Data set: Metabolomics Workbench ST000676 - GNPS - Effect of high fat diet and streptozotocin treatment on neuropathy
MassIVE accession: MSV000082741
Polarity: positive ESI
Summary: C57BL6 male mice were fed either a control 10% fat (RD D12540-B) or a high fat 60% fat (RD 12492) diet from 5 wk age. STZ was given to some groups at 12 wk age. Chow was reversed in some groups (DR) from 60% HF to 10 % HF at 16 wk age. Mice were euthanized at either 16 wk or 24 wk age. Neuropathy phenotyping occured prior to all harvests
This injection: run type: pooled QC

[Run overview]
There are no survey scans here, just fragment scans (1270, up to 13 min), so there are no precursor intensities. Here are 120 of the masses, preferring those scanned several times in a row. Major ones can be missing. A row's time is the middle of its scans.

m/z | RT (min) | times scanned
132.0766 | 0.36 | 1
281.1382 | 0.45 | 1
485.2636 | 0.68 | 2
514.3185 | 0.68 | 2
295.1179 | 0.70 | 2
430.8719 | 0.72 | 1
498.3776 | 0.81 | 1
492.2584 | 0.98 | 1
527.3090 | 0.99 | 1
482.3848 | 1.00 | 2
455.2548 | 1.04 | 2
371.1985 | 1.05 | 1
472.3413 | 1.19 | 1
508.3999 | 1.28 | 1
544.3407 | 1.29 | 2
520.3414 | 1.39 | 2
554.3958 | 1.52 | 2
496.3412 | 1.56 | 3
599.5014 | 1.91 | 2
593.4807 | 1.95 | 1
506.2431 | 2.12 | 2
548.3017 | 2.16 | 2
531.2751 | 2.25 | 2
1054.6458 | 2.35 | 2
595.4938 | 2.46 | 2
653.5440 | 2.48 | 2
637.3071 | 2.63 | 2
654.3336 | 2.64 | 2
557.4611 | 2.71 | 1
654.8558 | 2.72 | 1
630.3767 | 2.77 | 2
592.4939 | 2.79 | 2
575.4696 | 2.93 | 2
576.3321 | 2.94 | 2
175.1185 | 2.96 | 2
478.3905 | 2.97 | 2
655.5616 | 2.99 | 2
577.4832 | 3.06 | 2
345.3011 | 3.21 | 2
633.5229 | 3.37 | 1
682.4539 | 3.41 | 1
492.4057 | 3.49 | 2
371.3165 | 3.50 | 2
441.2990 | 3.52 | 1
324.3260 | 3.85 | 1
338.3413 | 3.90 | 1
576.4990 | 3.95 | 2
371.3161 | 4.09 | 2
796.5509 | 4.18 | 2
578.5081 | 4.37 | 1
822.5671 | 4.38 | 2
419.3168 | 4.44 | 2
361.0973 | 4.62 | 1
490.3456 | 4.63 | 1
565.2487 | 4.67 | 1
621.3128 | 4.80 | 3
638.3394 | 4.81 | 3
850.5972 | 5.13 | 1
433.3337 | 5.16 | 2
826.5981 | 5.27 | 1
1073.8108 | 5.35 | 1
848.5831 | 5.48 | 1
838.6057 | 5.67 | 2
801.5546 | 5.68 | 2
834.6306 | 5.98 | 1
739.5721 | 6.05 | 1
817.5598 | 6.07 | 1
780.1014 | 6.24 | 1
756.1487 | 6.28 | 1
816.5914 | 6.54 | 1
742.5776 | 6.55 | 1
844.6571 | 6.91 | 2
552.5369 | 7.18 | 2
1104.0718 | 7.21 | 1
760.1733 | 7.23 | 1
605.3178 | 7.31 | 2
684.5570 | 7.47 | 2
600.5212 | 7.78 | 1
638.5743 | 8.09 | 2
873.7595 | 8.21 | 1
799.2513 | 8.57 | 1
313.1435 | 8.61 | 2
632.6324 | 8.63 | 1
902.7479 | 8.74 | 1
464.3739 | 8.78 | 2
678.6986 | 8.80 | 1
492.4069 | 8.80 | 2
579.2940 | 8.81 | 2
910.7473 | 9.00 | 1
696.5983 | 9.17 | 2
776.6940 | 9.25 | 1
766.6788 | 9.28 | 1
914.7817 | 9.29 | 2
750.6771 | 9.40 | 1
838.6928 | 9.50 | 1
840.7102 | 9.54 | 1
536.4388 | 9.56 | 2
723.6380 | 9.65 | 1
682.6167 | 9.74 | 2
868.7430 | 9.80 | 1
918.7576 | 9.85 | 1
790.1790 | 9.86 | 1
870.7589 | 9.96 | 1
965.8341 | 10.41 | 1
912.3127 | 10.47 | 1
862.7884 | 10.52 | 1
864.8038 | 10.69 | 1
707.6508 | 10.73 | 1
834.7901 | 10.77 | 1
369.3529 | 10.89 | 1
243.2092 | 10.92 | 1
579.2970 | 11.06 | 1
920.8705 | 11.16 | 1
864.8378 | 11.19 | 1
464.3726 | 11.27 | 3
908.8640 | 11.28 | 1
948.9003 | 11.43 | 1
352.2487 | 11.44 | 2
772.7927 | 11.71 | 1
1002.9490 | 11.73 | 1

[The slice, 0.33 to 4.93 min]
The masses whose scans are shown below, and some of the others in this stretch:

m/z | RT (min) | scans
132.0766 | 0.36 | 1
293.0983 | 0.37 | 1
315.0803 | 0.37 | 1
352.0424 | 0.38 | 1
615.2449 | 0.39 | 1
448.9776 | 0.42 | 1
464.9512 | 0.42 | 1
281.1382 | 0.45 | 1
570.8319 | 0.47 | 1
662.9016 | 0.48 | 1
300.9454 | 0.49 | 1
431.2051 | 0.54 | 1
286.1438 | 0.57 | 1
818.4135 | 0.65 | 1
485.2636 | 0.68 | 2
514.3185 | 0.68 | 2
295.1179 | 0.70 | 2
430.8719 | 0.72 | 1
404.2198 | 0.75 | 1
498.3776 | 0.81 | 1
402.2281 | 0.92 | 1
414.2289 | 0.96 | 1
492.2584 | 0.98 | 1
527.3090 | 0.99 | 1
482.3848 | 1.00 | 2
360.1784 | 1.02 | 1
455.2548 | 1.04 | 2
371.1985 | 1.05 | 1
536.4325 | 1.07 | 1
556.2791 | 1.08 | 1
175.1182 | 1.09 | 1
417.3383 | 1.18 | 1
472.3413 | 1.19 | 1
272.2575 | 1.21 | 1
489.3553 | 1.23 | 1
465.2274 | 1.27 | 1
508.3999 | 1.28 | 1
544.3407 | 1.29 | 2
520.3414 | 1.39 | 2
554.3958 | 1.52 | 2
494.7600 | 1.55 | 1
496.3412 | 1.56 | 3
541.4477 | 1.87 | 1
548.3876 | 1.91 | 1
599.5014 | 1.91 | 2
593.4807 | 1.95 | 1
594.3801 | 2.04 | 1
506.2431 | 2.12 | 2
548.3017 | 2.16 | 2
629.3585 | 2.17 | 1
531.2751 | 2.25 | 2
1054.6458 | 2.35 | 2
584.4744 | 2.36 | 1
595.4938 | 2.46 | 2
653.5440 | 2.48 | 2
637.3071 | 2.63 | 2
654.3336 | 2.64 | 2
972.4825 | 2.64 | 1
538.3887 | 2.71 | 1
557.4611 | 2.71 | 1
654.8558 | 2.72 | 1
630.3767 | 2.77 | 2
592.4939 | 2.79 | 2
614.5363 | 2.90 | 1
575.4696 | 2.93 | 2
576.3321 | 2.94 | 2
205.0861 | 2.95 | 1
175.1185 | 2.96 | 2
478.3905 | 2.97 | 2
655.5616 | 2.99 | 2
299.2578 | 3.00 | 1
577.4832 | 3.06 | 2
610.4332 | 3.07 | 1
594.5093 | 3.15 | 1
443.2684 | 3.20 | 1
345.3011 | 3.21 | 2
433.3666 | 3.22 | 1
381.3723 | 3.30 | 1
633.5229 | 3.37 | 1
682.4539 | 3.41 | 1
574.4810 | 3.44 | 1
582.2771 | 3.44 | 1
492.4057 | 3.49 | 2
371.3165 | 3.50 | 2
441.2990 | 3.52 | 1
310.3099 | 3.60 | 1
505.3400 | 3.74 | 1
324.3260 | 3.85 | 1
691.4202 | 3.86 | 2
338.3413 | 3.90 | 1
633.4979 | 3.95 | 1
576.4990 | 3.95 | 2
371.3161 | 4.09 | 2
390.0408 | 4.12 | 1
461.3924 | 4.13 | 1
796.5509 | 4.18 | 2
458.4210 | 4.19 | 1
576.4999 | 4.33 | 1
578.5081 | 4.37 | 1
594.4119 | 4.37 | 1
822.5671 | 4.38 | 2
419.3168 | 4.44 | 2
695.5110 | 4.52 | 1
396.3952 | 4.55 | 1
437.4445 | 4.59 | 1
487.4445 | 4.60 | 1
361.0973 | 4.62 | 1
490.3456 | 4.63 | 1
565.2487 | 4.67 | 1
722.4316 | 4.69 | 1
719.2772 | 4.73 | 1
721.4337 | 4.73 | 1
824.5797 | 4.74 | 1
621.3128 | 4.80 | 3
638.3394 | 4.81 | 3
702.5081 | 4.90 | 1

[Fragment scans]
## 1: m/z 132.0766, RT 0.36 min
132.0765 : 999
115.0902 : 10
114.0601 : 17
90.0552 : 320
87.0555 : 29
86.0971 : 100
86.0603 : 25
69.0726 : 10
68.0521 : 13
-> Creatine, CN(CC(=O)O)C(=N)N; C4H9N3O2, [M+H]+. No standard was run. Confidence 0.92.
Chance of each structure for C4H9N3O2 [M+H]+: 0.92 Creatine, CN(CC(=O)O)C(=N)N; 0.08 something else
Annotated peaks: 132.0765: C4H10N3O2+ (precursor); 90.0552: C3H8NO2+ loss of CH2N2; 87.0555: C3H7N2O+ loss of CH3NO

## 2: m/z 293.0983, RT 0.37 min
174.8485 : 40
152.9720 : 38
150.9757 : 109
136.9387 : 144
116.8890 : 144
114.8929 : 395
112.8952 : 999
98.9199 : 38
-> Reads as inorganic or metal-containing ion. Confidence 0.80.

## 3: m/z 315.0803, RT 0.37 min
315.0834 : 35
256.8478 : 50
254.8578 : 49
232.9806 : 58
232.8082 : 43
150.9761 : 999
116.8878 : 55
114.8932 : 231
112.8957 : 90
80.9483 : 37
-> Ion formula C10H16N2NaO8+; adduct and structure open. Another ion of the same compound would help confirm this.

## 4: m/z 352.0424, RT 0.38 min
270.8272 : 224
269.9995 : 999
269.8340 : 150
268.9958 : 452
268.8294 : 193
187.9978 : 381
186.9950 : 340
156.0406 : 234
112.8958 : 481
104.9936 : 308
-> [M+H]+ of C14H13N3O4S2, probably Meloxicam, Cc1cnc(NC(=O)C2=C(O)c3ccccc3S(=O)(=O)N2C)s1. Confidence 0.85.
Chance of each structure for C14H13N3O4S2 [M+H]+: 0.85 Meloxicam, Cc1cnc(NC(=O)C2=C(O)c3ccccc3S(=O)(=O)N2C)s1; 0.15 something else
Annotated peaks: 269.9995: C9H8N3O3S2+ loss of C5H6O; 156.0406: C5H6N3O3+ loss of C9H8OS2

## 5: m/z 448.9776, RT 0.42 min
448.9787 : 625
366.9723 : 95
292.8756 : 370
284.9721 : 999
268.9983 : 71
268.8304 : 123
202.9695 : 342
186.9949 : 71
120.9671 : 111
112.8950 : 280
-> Reads as inorganic or metal-containing ion. Confidence 0.80.

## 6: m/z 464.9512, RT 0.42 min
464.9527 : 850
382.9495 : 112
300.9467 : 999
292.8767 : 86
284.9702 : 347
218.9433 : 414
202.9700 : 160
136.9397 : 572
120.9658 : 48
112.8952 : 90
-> Reads as inorganic or metal-containing ion. Confidence 0.80.

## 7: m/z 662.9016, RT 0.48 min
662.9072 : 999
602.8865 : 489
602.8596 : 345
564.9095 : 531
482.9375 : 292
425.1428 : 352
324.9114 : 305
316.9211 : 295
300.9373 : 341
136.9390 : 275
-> Reads as inorganic or metal-containing ion. Confidence 0.65.

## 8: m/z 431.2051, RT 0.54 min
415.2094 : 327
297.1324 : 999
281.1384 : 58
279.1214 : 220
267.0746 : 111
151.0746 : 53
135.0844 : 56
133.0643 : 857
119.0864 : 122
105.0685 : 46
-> Ion C24H31O7+, likely [M+H]+ of C24H30O7; structure open. Confidence 0.96.
Annotated peaks: 297.1324: C15H21O6+ loss of C9H10O; 281.1384: C15H21O5+ loss of C9H10O2; 279.1214: C15H19O5+ loss of C9H12O2; 151.0746: C9H11O2+; 133.0643: C9H9O+; 119.0864: C9H11+

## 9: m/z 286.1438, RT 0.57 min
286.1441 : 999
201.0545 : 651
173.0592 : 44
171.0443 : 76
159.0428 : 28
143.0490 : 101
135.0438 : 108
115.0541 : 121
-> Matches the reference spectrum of Piperine. Formula C17H19NO3, ion [M+H]+, structure O=C(C=CC=Cc1ccc2c(c1)OCO2)N1CCCCC1.
Annotated peaks: 286.1441: C17H20NO3+ (precursor); 201.0545: C12H9O3+ loss of C5H11N; 173.0592: C11H9O2+ loss of C6H11NO; 171.0443: C11H7O2+ loss of C6H13NO; 143.0490: C10H7O+ loss of C7H13NO2; 135.0438: C8H7O2+ loss of C9H13NO; 115.0541: C9H7+ loss of C8H13NO3

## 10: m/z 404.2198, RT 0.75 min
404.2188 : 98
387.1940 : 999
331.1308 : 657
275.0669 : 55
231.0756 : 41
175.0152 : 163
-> Reads as metal adduct ion. Confidence 0.57.

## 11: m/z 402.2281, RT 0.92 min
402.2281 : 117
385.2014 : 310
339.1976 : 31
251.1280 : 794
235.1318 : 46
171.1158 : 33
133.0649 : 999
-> Tentative composition C23H32NO5+. Confidence 0.67.
Annotated peaks: 402.2281: C23H32NO5+ (precursor); 385.2014: C23H29O5+ loss of NH3; 251.1280: C14H19O4+ loss of C9H13NO; 235.1318: C14H19O3+ loss of C9H13NO2; 133.0649: C9H9O+

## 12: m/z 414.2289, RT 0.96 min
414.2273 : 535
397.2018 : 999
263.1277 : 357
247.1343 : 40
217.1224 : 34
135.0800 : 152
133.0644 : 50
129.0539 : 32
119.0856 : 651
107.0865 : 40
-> Ion formula C24H32NO5+; adduct and structure open. Confidence 0.99.
Annotated peaks: 414.2273: C24H32NO5+ (precursor); 397.2018: C24H29O5+ loss of NH3; 263.1277: C15H19O4+ loss of C9H13NO; 247.1343: C15H19O3+ loss of C9H13NO2; 135.0800: C9H11O+; 133.0644: C9H9O+; 119.0856: C9H11+

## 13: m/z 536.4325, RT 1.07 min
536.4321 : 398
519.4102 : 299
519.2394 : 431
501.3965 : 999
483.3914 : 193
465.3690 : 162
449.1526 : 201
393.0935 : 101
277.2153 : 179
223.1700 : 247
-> Not annotated.

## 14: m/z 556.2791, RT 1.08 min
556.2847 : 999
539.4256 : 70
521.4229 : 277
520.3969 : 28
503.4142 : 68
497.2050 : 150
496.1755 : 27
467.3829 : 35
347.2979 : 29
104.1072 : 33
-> Neutral losses: C3H9N to 497.2050. By mass alone: 104.1072 C5H14NO+.

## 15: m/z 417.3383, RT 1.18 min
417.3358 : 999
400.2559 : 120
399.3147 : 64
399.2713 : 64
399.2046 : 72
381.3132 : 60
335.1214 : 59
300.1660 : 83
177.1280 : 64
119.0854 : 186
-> Ion C27H45O3+, likely [M+H]+ of C27H44O3; structure open.

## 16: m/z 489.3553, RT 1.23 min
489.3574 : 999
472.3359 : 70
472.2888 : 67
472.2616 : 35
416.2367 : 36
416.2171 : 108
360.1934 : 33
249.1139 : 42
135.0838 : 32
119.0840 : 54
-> Tentative composition C28H50NaO5+. Another ion of the same compound would help confirm this.

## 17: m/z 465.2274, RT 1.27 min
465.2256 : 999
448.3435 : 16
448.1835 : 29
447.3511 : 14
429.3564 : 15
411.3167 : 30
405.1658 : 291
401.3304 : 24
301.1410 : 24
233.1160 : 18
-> Tentative composition C26H34NaO6+. This scan alone may not settle the call. Confidence 0.67.
Annotated peaks: 465.2256: C26H34NaO6+ (precursor); 405.1658: C23H26NaO5+ loss of C3H8O; 301.1410: C16H22NaO4+ loss of C10H12O2

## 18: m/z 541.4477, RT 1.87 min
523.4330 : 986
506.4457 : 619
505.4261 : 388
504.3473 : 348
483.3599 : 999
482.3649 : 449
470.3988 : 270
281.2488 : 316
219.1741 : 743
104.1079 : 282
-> Neutral losses: 2 H2O to 505.4261. By mass alone: 104.1079 C5H14NO+. Often a marker: 104.1079 (choline); isomers are possible.

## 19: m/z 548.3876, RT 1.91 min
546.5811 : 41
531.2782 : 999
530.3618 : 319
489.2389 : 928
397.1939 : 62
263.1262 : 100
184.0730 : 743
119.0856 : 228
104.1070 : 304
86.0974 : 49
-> By mass alone: 119.0856 C9H11+, 104.1070 C5H14NO+. Often a marker: 104.1070 (choline); isomers are possible.

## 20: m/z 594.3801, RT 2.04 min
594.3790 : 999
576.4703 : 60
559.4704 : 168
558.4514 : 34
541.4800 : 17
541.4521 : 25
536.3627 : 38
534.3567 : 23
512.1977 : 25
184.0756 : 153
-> A weak lead: PC 21:1;O, C29H56NO9P, [M+H]+.

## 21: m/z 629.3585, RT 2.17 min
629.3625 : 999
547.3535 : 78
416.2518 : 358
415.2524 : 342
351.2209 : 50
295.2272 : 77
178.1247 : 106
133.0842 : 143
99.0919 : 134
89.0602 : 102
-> By mass alone: 99.0919 C5H11N2+, 89.0602 C4H9O2+. Often a marker: 89.0602 (polyethylene glycol unit); isomers are possible.

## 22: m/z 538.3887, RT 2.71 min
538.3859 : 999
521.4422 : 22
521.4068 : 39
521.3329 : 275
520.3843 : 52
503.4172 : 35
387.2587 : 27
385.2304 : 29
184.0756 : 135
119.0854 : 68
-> Ion formula C27H57NO7P+; adduct and structure open. This scan alone may not settle the call.

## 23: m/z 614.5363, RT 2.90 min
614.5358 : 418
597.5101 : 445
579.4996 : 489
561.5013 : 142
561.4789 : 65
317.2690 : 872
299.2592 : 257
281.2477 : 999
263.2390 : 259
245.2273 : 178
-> Ion C36H72NO6+, likely [M+NH4]+ of C36H68O6; structure open. Confidence 0.90.
Annotated peaks: 614.5358: C36H72NO6+ (precursor); 597.5101: C36H69O6+ loss of NH3; 579.4996: C36H67O5+ loss of H2O + NH3; 317.2690: C18H37O4+; 299.2592: C18H35O3+; 281.2477: C18H33O2+; 245.2273: C18H29+

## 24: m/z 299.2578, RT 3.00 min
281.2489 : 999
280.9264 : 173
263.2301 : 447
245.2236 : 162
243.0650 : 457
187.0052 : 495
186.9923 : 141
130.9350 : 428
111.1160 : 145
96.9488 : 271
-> Tentative composition C18H35O3+. This scan alone may not settle the call.

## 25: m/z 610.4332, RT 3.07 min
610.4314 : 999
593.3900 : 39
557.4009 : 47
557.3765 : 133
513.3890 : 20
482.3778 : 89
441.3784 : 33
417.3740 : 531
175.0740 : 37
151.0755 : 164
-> Ion C34H60NO8+, likely [M+NH4]+ of C34H56O8; structure open. Confidence 0.98. Class: Prenol lipids.
Chance of each structure for C34H56O8 [M+NH4]+: 0.19 Cc1c(OC2OC(C(=O)O)C(O)C(O)C2O)cc2c(c1C)OC(C)(CCCC(C)CCCC(C)CCCC(C)C)CC2 (in silico); 0.81 something else
Annotated peaks: 610.4314: C34H60NO8+ (precursor); 482.3778: C32H50O3+•; 417.3740: C28H49O2+ loss of C6H11NO6; 151.0755: C9H11O2+

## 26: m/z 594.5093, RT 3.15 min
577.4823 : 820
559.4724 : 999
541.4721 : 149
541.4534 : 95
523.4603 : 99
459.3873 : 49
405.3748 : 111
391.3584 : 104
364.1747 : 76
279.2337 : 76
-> Ion formula C36H68NO5+; adduct and structure open. Confidence 0.90.
Annotated peaks: 577.4823: C36H65O5+ loss of NH3; 559.4724: C36H63O4+ loss of H2O + NH3; 405.3748: C27H49O2+ loss of C9H19NO3; 391.3584: C26H47O2+

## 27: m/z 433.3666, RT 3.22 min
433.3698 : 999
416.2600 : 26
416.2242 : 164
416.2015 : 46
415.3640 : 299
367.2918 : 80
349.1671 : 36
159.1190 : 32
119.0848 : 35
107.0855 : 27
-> By mass alone: 119.0848 C9H11+, 107.0855 C8H11+.

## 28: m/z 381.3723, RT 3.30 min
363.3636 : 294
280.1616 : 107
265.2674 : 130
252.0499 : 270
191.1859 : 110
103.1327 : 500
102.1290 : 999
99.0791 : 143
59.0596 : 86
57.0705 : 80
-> By mass alone: 59.0596 C2H7N2+, 57.0705 C4H9+.

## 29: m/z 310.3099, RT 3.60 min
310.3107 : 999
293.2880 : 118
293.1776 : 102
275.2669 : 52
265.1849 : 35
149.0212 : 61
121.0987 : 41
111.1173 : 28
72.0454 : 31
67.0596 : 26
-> Ion formula C20H40NO+; adduct and structure open. This scan alone may not settle the call.

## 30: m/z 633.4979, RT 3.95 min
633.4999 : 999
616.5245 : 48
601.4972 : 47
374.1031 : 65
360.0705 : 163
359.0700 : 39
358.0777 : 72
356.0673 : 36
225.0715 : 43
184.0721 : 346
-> Level 3: SM 29:1;O2 | C34H69N2O6P | [M+H]+.

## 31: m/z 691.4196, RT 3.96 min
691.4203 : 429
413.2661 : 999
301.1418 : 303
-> Ion formula C40H60NaO8+; adduct and structure open. Confidence 0.94.
Annotated peaks: 691.4203: C40H60NaO8+ (precursor); 413.2661: C24H38NaO4+

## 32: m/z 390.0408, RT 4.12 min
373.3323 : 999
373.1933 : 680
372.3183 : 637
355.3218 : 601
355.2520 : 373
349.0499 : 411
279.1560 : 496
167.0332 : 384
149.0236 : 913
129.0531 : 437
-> No annotation.

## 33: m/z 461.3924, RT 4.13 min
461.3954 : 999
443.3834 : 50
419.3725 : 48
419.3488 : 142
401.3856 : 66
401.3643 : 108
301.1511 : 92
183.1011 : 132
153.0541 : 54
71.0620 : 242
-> No annotation.

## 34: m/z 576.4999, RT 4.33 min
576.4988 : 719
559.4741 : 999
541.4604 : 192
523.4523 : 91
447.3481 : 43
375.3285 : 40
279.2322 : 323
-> Ion C36H66NO4+, likely [M+NH4]+ of C36H62O4; structure open. Confidence 0.97. Class: Fatty Acyls.
Annotated peaks: 576.4988: C36H66NO4+ (precursor); 559.4741: C36H63O4+ loss of NH3; 541.4604: C36H61O3+ loss of H2O + NH3; 523.4523: C36H59O2+ loss of 2 H2O + NH3; 447.3481: C28H47O4+ loss of C8H19N; 279.2322: C18H31O2+

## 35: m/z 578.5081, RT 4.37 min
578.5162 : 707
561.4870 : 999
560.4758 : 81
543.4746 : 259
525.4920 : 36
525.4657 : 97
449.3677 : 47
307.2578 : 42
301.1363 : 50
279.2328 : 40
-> Tentative composition C36H66NO4+. What was isolated is the M+2 isotope of that ion.

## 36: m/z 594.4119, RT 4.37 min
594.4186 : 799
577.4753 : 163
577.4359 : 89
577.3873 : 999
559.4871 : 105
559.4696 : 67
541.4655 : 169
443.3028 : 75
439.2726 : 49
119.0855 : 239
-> Tentative formulas, best first: C32H56N3O7+ 0.52. If C32H56N3O7+: assigned ions: 577.3873 C32H53N2O7+, 119.0855 C9H11+.

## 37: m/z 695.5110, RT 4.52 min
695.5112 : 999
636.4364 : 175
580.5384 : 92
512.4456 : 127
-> Lipid SM 32:2;O2 (C37H73N2O6P, [M+Na]+); chains and positions are not fixed. Confidence 0.96.
Annotated peaks: 695.5112: C37H73N2NaO6P+ (precursor); 636.4364: C34H64NNaO6P+ loss of C3H9N

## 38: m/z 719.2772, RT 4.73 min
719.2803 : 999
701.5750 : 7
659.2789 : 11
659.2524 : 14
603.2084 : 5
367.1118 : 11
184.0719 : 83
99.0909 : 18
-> Neutral losses: C2H4O2 to 659.2524. By mass alone: 99.0909 C5H11N2+. Tentative formulas, best first: C26H48N4O17P+ 0.17.

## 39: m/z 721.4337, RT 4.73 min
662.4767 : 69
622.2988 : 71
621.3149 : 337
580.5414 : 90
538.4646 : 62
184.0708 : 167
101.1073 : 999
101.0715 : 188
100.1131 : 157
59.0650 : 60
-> By mass alone: 101.1073 C5H13N2+, 101.0715 C4H9N2O+.

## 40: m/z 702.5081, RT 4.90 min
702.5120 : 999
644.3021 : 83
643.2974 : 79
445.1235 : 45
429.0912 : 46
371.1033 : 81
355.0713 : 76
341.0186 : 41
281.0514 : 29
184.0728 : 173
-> Fragments are those of a phosphatidylcholine. Mass fits PC 30:2, C38H72NO8P, as [M+H]+.
Annotated peaks: 702.5120: C38H73NO8P+ (precursor); 184.0728: C5H15NO4P+

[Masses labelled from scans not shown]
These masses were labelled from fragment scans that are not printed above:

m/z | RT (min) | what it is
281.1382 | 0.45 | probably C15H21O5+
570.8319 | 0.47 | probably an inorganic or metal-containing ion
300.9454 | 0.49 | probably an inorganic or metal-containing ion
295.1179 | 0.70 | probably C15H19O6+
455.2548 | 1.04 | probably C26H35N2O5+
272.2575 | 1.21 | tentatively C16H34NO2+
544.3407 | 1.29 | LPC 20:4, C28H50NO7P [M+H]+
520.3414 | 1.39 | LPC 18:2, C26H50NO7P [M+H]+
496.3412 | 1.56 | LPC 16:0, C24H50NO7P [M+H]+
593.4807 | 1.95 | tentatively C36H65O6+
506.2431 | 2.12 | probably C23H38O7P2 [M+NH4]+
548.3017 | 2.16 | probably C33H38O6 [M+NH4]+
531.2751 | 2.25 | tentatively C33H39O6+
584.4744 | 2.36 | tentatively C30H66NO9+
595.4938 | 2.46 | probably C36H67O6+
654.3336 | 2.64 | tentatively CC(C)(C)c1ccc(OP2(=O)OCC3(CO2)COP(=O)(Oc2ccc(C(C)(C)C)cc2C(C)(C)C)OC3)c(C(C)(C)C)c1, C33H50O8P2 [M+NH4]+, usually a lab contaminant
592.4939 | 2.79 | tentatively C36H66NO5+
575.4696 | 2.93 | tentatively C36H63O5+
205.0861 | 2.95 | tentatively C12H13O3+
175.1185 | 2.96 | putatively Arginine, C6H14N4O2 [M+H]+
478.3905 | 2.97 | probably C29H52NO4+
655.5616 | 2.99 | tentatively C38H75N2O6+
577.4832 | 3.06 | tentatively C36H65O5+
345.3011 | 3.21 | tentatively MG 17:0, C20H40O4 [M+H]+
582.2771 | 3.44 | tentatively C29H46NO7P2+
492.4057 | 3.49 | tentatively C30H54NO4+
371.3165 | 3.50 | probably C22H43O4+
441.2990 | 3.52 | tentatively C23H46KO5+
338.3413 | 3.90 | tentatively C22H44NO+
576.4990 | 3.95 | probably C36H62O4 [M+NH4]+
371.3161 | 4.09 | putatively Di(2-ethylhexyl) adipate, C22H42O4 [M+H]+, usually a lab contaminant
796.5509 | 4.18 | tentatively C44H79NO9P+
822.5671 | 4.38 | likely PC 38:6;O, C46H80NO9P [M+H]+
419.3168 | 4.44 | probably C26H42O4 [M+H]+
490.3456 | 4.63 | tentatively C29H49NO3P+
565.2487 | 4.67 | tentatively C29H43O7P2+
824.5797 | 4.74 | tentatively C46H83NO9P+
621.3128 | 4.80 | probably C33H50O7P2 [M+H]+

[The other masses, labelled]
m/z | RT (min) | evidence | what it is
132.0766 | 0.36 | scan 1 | Creatine, C4H9N3O2 [M+H]+
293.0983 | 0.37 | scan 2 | probably an inorganic or metal-containing ion
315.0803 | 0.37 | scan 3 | probably C10H16N2NaO8+
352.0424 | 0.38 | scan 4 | likely Meloxicam, C14H13N3O4S2 [M+H]+
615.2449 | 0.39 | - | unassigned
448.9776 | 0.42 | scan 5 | probably an inorganic or metal-containing ion
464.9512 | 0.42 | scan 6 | probably an inorganic or metal-containing ion
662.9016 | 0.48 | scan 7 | probably an inorganic or metal-containing ion
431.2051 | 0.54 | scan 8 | probably C24H30O7 [M+H]+
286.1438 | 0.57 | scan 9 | putatively Piperine, C17H19NO3 [M+H]+
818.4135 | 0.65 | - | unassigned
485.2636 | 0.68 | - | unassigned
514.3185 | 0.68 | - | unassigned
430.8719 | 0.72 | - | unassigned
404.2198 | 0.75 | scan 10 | probably a metal adduct ion
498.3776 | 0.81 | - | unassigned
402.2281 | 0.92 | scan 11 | tentatively C23H32NO5+
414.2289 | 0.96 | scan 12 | C24H32NO5+
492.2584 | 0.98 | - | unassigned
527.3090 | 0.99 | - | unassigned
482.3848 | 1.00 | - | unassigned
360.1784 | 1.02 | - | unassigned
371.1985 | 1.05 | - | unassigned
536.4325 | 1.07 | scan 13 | unassigned
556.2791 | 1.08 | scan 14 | unassigned
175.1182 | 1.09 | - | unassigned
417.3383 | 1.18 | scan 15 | probably C27H44O3 [M+H]+
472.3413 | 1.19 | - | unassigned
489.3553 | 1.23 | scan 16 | tentatively C28H50NaO5+
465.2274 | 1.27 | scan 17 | tentatively C26H34NaO6+
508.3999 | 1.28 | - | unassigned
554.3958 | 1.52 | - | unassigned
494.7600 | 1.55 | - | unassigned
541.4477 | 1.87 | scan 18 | unassigned
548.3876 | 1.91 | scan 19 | unassigned
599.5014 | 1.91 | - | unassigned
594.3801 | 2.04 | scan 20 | tentatively PC 21:1;O, C29H56NO9P [M+H]+
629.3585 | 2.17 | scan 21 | unassigned
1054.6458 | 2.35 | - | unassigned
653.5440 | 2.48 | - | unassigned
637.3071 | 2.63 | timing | probably [M+H]+ of the molecule that gives 654.3336 (C33H50O8P2), usually a lab contaminant
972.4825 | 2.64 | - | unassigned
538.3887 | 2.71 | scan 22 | probably C27H57NO7P+
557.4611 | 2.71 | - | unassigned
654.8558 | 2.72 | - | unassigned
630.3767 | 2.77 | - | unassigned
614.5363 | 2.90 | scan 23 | probably C36H68O6 [M+NH4]+
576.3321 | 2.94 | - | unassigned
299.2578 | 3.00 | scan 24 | tentatively C18H35O3+
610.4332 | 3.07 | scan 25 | probably C34H56O8 [M+NH4]+
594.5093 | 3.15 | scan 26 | C36H68NO5+
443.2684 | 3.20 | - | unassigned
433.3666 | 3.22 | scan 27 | unassigned
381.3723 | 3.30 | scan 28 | unassigned
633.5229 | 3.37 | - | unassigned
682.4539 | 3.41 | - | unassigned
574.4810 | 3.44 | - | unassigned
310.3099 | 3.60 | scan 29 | probably C20H40NO+
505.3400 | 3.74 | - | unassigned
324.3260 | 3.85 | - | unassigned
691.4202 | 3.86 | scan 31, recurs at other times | C40H60NaO8+ (perhaps background, or a peak's tail)
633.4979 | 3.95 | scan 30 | SM 29:1;O2, C34H69N2O6P [M+H]+
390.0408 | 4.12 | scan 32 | unassigned
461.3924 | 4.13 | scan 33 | unassigned
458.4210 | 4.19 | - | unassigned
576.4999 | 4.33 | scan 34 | probably C36H62O4 [M+NH4]+
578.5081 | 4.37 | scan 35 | perhaps an isotope peak of C36H66NO4+
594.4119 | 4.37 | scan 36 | unassigned
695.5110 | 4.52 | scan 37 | SM 32:2;O2, C37H73N2O6P [M+Na]+
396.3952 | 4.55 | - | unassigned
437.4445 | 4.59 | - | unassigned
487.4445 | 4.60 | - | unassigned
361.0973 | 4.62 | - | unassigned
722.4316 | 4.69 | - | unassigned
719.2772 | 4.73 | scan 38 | unassigned
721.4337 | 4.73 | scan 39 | unassigned
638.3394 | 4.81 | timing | probably [M+NH4]+ of the molecule that gives 621.3128 (C33H50O7P2)
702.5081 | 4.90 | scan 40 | PC 30:2, C38H72NO8P [M+H]+

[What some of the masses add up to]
- At 2.64 min, 2 masses probably come from one molecule, tentatively CC(C)(C)c1ccc(OP2(=O)OCC3(CO2)COP(=O)(Oc2ccc(C(C)(C)C)cc2C(C)(C)C)OC3)c(C(C)(C)C)c1 (C33H50O8P2), usually a lab contaminant: 654.3336 [M+NH4]+ and 637.3071 [M+H]+.
- At 4.80 min, 2 masses probably come from one molecule, C33H50O7P2: 621.3128 [M+H]+ and 638.3394 [M+NH4]+.